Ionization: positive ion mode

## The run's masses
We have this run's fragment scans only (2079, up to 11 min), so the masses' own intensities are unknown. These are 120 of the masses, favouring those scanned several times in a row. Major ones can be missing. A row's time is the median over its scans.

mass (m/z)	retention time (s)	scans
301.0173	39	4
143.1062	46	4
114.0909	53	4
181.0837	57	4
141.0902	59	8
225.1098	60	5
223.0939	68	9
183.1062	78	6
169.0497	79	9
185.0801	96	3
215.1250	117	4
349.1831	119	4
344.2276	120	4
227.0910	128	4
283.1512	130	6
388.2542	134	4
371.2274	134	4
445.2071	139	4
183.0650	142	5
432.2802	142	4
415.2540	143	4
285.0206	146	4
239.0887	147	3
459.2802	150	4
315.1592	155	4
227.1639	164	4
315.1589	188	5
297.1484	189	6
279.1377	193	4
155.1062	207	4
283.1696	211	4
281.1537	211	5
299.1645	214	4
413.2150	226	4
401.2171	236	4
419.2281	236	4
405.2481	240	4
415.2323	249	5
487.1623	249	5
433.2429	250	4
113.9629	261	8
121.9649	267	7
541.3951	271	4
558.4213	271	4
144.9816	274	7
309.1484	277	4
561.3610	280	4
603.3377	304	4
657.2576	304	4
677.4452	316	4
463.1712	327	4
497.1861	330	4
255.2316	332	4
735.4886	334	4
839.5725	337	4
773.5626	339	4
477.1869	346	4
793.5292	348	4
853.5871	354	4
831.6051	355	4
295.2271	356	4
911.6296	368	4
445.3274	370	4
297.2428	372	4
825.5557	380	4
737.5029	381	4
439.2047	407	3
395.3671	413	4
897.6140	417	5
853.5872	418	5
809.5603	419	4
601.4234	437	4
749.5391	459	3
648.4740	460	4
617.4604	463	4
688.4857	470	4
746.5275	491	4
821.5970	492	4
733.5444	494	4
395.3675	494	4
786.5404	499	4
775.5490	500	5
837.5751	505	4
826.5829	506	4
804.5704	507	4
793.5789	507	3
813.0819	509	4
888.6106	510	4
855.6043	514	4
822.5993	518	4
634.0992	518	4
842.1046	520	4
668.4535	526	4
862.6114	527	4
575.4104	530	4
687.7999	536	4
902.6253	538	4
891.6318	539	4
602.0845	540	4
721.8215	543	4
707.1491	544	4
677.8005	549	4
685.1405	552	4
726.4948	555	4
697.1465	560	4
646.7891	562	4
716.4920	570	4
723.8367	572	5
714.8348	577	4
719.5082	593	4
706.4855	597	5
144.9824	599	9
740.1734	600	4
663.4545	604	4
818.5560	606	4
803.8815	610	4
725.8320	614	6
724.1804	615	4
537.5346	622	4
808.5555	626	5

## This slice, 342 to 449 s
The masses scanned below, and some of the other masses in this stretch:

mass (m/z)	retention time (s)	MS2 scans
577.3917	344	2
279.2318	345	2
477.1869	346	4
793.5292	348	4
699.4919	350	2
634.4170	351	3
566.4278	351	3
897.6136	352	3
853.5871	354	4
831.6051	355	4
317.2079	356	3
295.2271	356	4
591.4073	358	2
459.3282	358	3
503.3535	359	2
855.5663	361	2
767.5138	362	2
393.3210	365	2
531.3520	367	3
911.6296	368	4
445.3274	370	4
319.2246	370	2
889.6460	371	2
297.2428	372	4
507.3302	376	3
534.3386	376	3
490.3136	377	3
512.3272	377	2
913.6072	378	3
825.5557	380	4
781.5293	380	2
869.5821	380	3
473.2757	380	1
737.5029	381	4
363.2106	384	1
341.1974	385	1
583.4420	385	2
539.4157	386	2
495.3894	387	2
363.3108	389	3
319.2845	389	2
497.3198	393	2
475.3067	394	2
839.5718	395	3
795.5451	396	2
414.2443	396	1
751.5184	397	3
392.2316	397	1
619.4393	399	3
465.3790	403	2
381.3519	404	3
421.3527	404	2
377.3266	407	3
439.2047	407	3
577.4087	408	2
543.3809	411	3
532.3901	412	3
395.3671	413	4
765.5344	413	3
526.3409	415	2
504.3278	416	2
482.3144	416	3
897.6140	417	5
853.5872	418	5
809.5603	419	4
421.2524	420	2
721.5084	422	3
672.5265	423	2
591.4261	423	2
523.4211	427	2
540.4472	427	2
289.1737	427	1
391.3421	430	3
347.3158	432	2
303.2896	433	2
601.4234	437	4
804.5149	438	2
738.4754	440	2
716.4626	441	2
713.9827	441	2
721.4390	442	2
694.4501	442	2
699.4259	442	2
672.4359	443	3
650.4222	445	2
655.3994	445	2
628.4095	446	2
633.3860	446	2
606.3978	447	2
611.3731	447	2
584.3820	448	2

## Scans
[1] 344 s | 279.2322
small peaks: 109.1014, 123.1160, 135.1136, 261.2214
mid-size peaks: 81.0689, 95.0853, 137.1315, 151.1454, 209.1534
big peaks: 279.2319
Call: The ion is C18H31O2+. Confidence 1.00. Likely class: Fatty Acyls.
Peak formulas, by exact mass: 81.0689 C6H9+ loss of C12H22O2; 95.0853 C7H11+ loss of C11H20O2; 109.1014 C8H13+ loss of C10H18O2; 123.1160 C9H15+ loss of C9H16O2; 137.1315 C10H17+ loss of C8H14O2; 209.1534 C13H21O2+ loss of C5H10; 261.2214 C18H29O+ loss of H2O; 279.2319 C18H31O2+ (precursor)

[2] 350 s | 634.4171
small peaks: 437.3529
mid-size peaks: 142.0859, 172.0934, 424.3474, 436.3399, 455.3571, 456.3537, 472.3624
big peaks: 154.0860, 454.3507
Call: Mass differences fit C6H10O5 to 472.3624. Fragments with one fitting formula: 154.0860 C8H12NO2+, 142.0859 C7H12NO2+.

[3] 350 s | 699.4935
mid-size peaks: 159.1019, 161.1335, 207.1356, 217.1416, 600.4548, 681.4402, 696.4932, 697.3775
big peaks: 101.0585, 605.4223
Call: Fragments with one fitting formula: 159.1019 C8H15O3+.

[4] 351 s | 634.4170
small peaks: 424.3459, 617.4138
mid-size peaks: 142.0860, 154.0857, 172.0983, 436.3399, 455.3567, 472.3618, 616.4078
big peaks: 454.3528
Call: Mass differences fit C6H10O5 to 472.3618, C6H12O6 to 454.3528. Fragments with one fitting formula: 142.0860 C7H12NO2+.

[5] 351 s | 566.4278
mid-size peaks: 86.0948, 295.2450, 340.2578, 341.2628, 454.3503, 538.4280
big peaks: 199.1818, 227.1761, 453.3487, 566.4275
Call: Tentative composition C30H56N5O5+. This scan alone may not settle the call.

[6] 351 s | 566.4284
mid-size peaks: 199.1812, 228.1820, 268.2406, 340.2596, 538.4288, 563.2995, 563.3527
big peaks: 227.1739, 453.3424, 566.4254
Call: Tentative composition C30H56N5O5+.

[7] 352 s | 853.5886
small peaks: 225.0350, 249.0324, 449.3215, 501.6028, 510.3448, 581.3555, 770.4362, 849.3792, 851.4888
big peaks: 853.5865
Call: Tentative composition C42H86NaO15+. Another ion of the same compound would help confirm this.

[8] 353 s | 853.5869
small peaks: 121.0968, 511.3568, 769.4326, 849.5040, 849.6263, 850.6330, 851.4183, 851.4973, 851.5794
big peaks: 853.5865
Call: Tentative composition C42H86NaO15+. Another ion of the same compound would help confirm this.

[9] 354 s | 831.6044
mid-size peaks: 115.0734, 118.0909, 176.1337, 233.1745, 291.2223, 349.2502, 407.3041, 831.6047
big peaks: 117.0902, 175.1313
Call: [M+H]+ of C42H86O15, probably CC(O)COC(C)COC(C)COC(C)COC(C)COC(C)COC(C)COC(C)COC(C)COC(C)COC(C)COC(C)COC(C)COC(C)CO.

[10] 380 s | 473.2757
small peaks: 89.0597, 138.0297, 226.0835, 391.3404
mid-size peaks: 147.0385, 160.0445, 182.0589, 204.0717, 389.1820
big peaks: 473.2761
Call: Fragments with one fitting formula: 138.0297 C5H4N3O2+, 89.0597 C4H9O2+. Often a marker: 89.0597 (polyethylene glycol unit); isomers are possible.

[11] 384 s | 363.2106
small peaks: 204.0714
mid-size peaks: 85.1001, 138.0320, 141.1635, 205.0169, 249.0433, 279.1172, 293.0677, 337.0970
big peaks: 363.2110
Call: Fragments with one fitting formula: 141.1635 C10H21+.

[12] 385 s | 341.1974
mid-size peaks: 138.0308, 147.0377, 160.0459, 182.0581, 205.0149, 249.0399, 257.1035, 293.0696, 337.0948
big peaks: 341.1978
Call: Unassigned.

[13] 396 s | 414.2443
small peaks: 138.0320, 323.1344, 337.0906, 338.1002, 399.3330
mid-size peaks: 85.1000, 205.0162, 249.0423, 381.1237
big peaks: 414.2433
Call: Unknown.

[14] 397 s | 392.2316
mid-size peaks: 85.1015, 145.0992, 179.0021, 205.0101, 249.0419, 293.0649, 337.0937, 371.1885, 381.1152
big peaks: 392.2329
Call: Fragments with one fitting formula: 85.1015 C6H13+.

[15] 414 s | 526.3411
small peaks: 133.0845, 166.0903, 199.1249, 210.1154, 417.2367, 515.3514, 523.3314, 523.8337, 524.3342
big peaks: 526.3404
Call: Unassigned.

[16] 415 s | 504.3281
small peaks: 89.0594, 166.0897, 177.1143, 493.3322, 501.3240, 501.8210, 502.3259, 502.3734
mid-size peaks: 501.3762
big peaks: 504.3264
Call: Fragments with one fitting formula: 89.0594 C4H9O2+. Often a marker: 89.0594 (polyethylene glycol unit); isomers are possible.

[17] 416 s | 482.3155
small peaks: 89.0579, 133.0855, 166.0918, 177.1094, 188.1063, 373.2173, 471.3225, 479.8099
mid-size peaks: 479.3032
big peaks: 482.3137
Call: Fragments with one fitting formula: 133.0855 C6H13O3+. Often a marker: 133.0855 (polyethylene glycol unit); isomers are possible.

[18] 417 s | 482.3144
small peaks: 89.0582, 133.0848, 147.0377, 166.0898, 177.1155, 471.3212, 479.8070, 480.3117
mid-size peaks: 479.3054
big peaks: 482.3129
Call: No confident match or formula.

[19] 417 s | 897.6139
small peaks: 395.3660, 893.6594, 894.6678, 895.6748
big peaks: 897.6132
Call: Tentative composition C44H90NaO16+. Another ion of the same compound would help confirm this.

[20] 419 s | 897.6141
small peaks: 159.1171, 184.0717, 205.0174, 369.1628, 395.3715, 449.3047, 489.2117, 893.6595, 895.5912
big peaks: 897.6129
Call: Tentative composition C44H90NaO16+. Another ion of the same compound would help confirm this.

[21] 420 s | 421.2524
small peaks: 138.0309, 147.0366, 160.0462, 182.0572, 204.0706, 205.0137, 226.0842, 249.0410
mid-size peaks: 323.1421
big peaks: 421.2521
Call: Unknown.

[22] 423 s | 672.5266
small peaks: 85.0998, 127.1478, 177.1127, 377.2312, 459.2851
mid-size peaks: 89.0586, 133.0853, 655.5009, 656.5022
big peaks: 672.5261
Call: Tentative composition C34H74NO11+. This scan alone may not settle the call. Confidence 0.79.
Candidates for C34H70O11 [M+NH4]+, with the chance of each: CCCCCCCCCCCCCCOCCOCCOCCOCCOCCOCCOCCOCCOCCOCCO (0.15); something else (0.85)
Peak formulas, by exact mass: 89.0586 C4H9O2+; 127.1478 C9H19+; 133.0853 C6H13O3+; 177.1127 C8H17O4+; 655.5009 C34H71O11+ loss of NH3; 672.5261 C34H74NO11+ (precursor)

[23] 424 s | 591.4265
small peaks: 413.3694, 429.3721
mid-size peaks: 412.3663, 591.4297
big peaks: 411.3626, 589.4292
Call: Ion C35H59O7+, likely [M+H]+ of C35H58O7; structure open.

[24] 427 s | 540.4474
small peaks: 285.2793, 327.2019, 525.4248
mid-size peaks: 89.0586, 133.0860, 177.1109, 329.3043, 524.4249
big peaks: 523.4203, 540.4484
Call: Tentative composition C28H62NO8+. This scan alone may not settle the call. Confidence 0.73.
Candidates for C28H58O8 [M+NH4]+, with the chance of each: CCCCCCCCCCCCCCOCCOCCOCCOCCOCCOCCOCCO (0.24); something else (0.76)
Peak formulas, by exact mass: 285.2793 C18H37O2+; 327.2019 C14H31O8+; 523.4203 C28H59O8+ loss of NH3; 540.4484 C28H62NO8+ (precursor)

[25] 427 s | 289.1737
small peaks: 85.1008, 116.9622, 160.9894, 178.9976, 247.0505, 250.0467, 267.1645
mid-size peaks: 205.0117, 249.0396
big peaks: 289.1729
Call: Fragments with one fitting formula: 85.1008 C6H13+.

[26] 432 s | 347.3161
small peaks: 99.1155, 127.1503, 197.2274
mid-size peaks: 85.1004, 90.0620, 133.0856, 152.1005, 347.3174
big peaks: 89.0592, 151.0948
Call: Ion C20H43O4+, likely [M+H]+ of C20H42O4; structure open. This scan alone may not settle the call. Confidence 0.78.
Candidates for C20H42O4 [M+H]+, with the chance of each: 2-[2-(2-tetradecoxyethoxy)ethoxy]ethanol, CCCCCCCCCCCCCCOCCOCCOCCO (0.35); 1-[2-[2-(2-hexoxyethoxy)ethoxy]ethoxy]octane, CCCCCCCCOCCOCCOCCOCCCCCC (0.03); something else (0.62)
Peak formulas, by exact mass: 85.1004 C6H13+; 347.3174 C20H43O4+ (precursor)

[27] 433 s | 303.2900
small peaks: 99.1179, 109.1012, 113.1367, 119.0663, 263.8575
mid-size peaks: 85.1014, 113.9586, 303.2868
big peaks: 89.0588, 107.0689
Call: Tentative composition C18H39O3+. This scan alone may not settle the call.

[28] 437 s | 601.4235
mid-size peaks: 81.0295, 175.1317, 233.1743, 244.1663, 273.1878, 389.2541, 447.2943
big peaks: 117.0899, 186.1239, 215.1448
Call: Unknown.

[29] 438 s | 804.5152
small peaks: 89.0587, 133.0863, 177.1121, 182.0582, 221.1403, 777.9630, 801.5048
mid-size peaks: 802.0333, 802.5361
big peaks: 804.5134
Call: Fragments with one fitting formula: 133.0863 C6H13O3+. Often a marker: 133.0863 (polyethylene glycol unit); isomers are possible.

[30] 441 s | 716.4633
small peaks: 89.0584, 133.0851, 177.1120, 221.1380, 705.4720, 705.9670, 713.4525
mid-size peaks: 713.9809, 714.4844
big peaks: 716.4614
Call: Tentative composition C34H70NO12S+. This scan alone may not settle the call.

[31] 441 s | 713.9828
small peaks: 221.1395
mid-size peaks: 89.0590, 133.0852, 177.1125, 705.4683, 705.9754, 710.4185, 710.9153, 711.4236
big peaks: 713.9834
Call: Fragments with one fitting formula: 89.0590 C4H9O2+. Often a marker: 89.0590 (polyethylene glycol unit); isomers are possible.

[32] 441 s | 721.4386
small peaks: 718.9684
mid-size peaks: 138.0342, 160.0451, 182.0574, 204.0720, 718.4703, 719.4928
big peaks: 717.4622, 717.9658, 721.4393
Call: No annotation.

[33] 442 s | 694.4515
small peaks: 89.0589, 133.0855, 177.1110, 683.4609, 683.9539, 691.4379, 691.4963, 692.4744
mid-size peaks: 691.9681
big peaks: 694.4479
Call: Fragments with one fitting formula: 133.0855 C6H13O3+, 89.0589 C4H9O2+. Often a marker: 133.0855 (polyethylene glycol unit), 89.0589 (polyethylene glycol unit); isomers are possible.

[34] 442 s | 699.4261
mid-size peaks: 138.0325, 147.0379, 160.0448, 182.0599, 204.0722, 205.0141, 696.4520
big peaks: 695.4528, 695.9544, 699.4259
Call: Unknown.

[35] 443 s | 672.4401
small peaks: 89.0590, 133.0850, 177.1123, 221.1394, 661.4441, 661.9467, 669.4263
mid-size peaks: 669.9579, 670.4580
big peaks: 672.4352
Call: Fragments with one fitting formula: 89.0590 C4H9O2+. Often a marker: 89.0590 (polyethylene glycol unit); isomers are possible.

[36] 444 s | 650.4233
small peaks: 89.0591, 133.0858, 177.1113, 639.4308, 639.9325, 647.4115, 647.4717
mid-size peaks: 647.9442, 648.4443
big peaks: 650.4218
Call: Fragments with one fitting formula: 133.0858 C6H13O3+, 89.0591 C4H9O2+. Often a marker: 133.0858 (polyethylene glycol unit), 89.0591 (polyethylene glycol unit); isomers are possible.

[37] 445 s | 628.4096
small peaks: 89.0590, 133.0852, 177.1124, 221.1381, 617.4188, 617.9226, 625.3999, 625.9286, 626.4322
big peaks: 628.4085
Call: Tentative composition C30H62NO10S+. This scan alone may not settle the call.

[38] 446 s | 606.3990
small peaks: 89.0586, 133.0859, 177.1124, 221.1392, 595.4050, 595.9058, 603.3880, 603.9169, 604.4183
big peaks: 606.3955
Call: Fragments with one fitting formula: 133.0859 C6H13O3+. Often a marker: 133.0859 (polyethylene glycol unit); isomers are possible.

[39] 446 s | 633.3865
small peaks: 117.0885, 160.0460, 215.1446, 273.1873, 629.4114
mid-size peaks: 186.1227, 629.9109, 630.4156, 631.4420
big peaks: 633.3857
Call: Unknown.

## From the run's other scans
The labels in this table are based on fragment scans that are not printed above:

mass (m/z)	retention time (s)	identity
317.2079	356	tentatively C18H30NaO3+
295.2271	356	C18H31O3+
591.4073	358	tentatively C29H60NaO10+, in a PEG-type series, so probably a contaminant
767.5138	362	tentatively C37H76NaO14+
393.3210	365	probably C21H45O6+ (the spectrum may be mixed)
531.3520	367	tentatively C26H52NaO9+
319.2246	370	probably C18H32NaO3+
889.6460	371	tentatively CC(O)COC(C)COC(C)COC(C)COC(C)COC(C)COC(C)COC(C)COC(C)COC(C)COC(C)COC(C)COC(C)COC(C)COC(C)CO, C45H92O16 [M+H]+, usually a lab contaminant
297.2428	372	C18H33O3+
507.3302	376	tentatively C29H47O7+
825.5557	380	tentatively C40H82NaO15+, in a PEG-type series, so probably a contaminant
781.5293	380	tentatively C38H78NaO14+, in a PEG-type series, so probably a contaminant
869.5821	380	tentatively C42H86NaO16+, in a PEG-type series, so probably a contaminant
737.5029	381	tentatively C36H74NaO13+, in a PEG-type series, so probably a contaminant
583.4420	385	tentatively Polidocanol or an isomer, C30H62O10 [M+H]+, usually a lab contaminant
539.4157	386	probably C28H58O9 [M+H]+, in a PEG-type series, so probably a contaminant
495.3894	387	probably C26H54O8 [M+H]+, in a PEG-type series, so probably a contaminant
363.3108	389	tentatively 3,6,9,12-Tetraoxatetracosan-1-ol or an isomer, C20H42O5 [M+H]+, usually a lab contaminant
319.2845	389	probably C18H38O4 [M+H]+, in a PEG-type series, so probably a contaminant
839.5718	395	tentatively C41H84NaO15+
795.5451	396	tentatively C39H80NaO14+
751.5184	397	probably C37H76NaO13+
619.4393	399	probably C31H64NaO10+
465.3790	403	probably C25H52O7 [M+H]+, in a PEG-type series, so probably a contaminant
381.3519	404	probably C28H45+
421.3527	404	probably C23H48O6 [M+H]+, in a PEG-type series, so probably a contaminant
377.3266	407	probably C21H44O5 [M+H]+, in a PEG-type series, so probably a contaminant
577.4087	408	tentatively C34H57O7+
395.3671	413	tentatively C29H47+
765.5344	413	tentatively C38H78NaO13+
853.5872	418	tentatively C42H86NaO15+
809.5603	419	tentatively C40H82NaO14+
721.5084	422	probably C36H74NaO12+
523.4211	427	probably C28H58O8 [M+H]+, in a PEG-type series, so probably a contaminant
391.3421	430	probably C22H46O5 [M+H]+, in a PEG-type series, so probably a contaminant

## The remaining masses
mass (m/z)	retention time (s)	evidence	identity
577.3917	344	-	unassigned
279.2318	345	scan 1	C18H31O2+
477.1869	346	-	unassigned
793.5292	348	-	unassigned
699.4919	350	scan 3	unassigned
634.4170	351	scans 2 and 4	unassigned
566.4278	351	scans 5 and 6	tentatively C30H56N5O5+
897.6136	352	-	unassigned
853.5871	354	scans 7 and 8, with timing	probably [M+Na]+ of the molecule that gives 831.6051 (C42H86O15), usually a lab contaminant
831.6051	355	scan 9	likely CC(O)COC(C)COC(C)COC(C)COC(C)COC(C)COC(C)COC(C)COC(C)COC(C)COC(C)COC(C)COC(C)COC(C)CO, C42H86O15 [M+H]+, usually a lab contaminant
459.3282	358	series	probably an ethoxylated polymer, one of a series with steps of C2H4O
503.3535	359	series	probably an ethoxylated polymer, one of a series with steps of C2H4O
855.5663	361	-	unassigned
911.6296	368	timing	probably [M+Na]+ of the molecule that gives 889.6460 (C45H92O16), usually a lab contaminant
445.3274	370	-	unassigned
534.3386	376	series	probably an ethoxylated polymer, one of a series with steps of C2H4O
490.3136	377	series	probably an ethoxylated polymer, one of a series with steps of C2H4O
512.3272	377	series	probably an ethoxylated polymer, one of a series with steps of C2H4O
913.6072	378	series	probably an ethoxylated polymer, one of a series with steps of C2H4O
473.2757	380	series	probably an ethoxylated polymer, one of a series with steps of C2H4O
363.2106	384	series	probably an ethoxylated polymer, one of a series with steps of C2H4O
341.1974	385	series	probably an ethoxylated polymer, one of a series with steps of C2H4O
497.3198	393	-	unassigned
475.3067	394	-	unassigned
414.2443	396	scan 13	unassigned
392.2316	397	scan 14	unassigned
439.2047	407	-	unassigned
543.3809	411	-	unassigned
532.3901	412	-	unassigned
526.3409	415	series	probably an ethoxylated polymer, one of a series with steps of C2H4O
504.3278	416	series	probably an ethoxylated polymer, one of a series with steps of C2H4O
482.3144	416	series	probably an ethoxylated polymer, one of a series with steps of C2H4O
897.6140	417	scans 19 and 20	tentatively C44H90NaO16+
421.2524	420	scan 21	unassigned
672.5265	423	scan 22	tentatively C34H74NO11+
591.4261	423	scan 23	probably C35H58O7 [M+H]+
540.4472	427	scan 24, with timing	probably [M+NH4]+ of the molecule that gives 523.4211 (C28H58O8), in a PEG-type series, so probably a contaminant
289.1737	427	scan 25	unassigned
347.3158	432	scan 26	probably C20H42O4 [M+H]+, in a PEG-type series, so probably a contaminant
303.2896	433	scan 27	tentatively C18H39O3+, in a PEG-type series, so probably a contaminant
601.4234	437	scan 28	unassigned
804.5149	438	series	probably an ethoxylated polymer, one of a series with steps of C2H4O
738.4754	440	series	probably an ethoxylated polymer, one of a series with steps of C2H4O
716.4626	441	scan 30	tentatively C34H70NO12S+, in a PEG-type series, so probably a contaminant
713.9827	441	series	probably an ethoxylated polymer, one of a series with steps of C2H4O
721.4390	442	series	probably an ethoxylated polymer, one of a series with steps of C2H4O
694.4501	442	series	probably an ethoxylated polymer, one of a series with steps of C2H4O
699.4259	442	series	probably an ethoxylated polymer, one of a series with steps of C2H4O
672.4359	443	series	probably an ethoxylated polymer, one of a series with steps of C2H4O
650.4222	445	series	probably an ethoxylated polymer, one of a series with steps of C2H4O
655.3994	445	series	probably an ethoxylated polymer, one of a series with steps of C2H4O
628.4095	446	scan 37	tentatively C30H62NO10S+, in a PEG-type series, so probably a contaminant
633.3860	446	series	probably an ethoxylated polymer, one of a series with steps of C2H4O
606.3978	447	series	probably an ethoxylated polymer, one of a series with steps of C2H4O
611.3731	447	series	probably an ethoxylated polymer, one of a series with steps of C2H4O
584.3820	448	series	probably an ethoxylated polymer, one of a series with steps of C2H4O

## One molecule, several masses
- At 355 s, 2 masses probably come from one molecule, likely CC(O)COC(C)COC(C)COC(C)COC(C)COC(C)COC(C)COC(C)COC(C)COC(C)COC(C)COC(C)COC(C)COC(C)CO (C42H86O15), usually a lab contaminant: 831.6051 [M+H]+ and 853.5871 [M+Na]+.
- At 371 s, 2 masses probably come from one molecule, tentatively CC(O)COC(C)COC(C)COC(C)COC(C)COC(C)COC(C)COC(C)COC(C)COC(C)COC(C)COC(C)COC(C)COC(C)COC(C)CO (C45H92O16), usually a lab contaminant: 889.6460 [M+H]+ and 911.6296 [M+Na]+.
- At 427 s, 2 masses probably come from one molecule, C28H58O8, in a PEG-type series, so probably a contaminant: 523.4211 [M+H]+ and 540.4472 [M+NH4]+.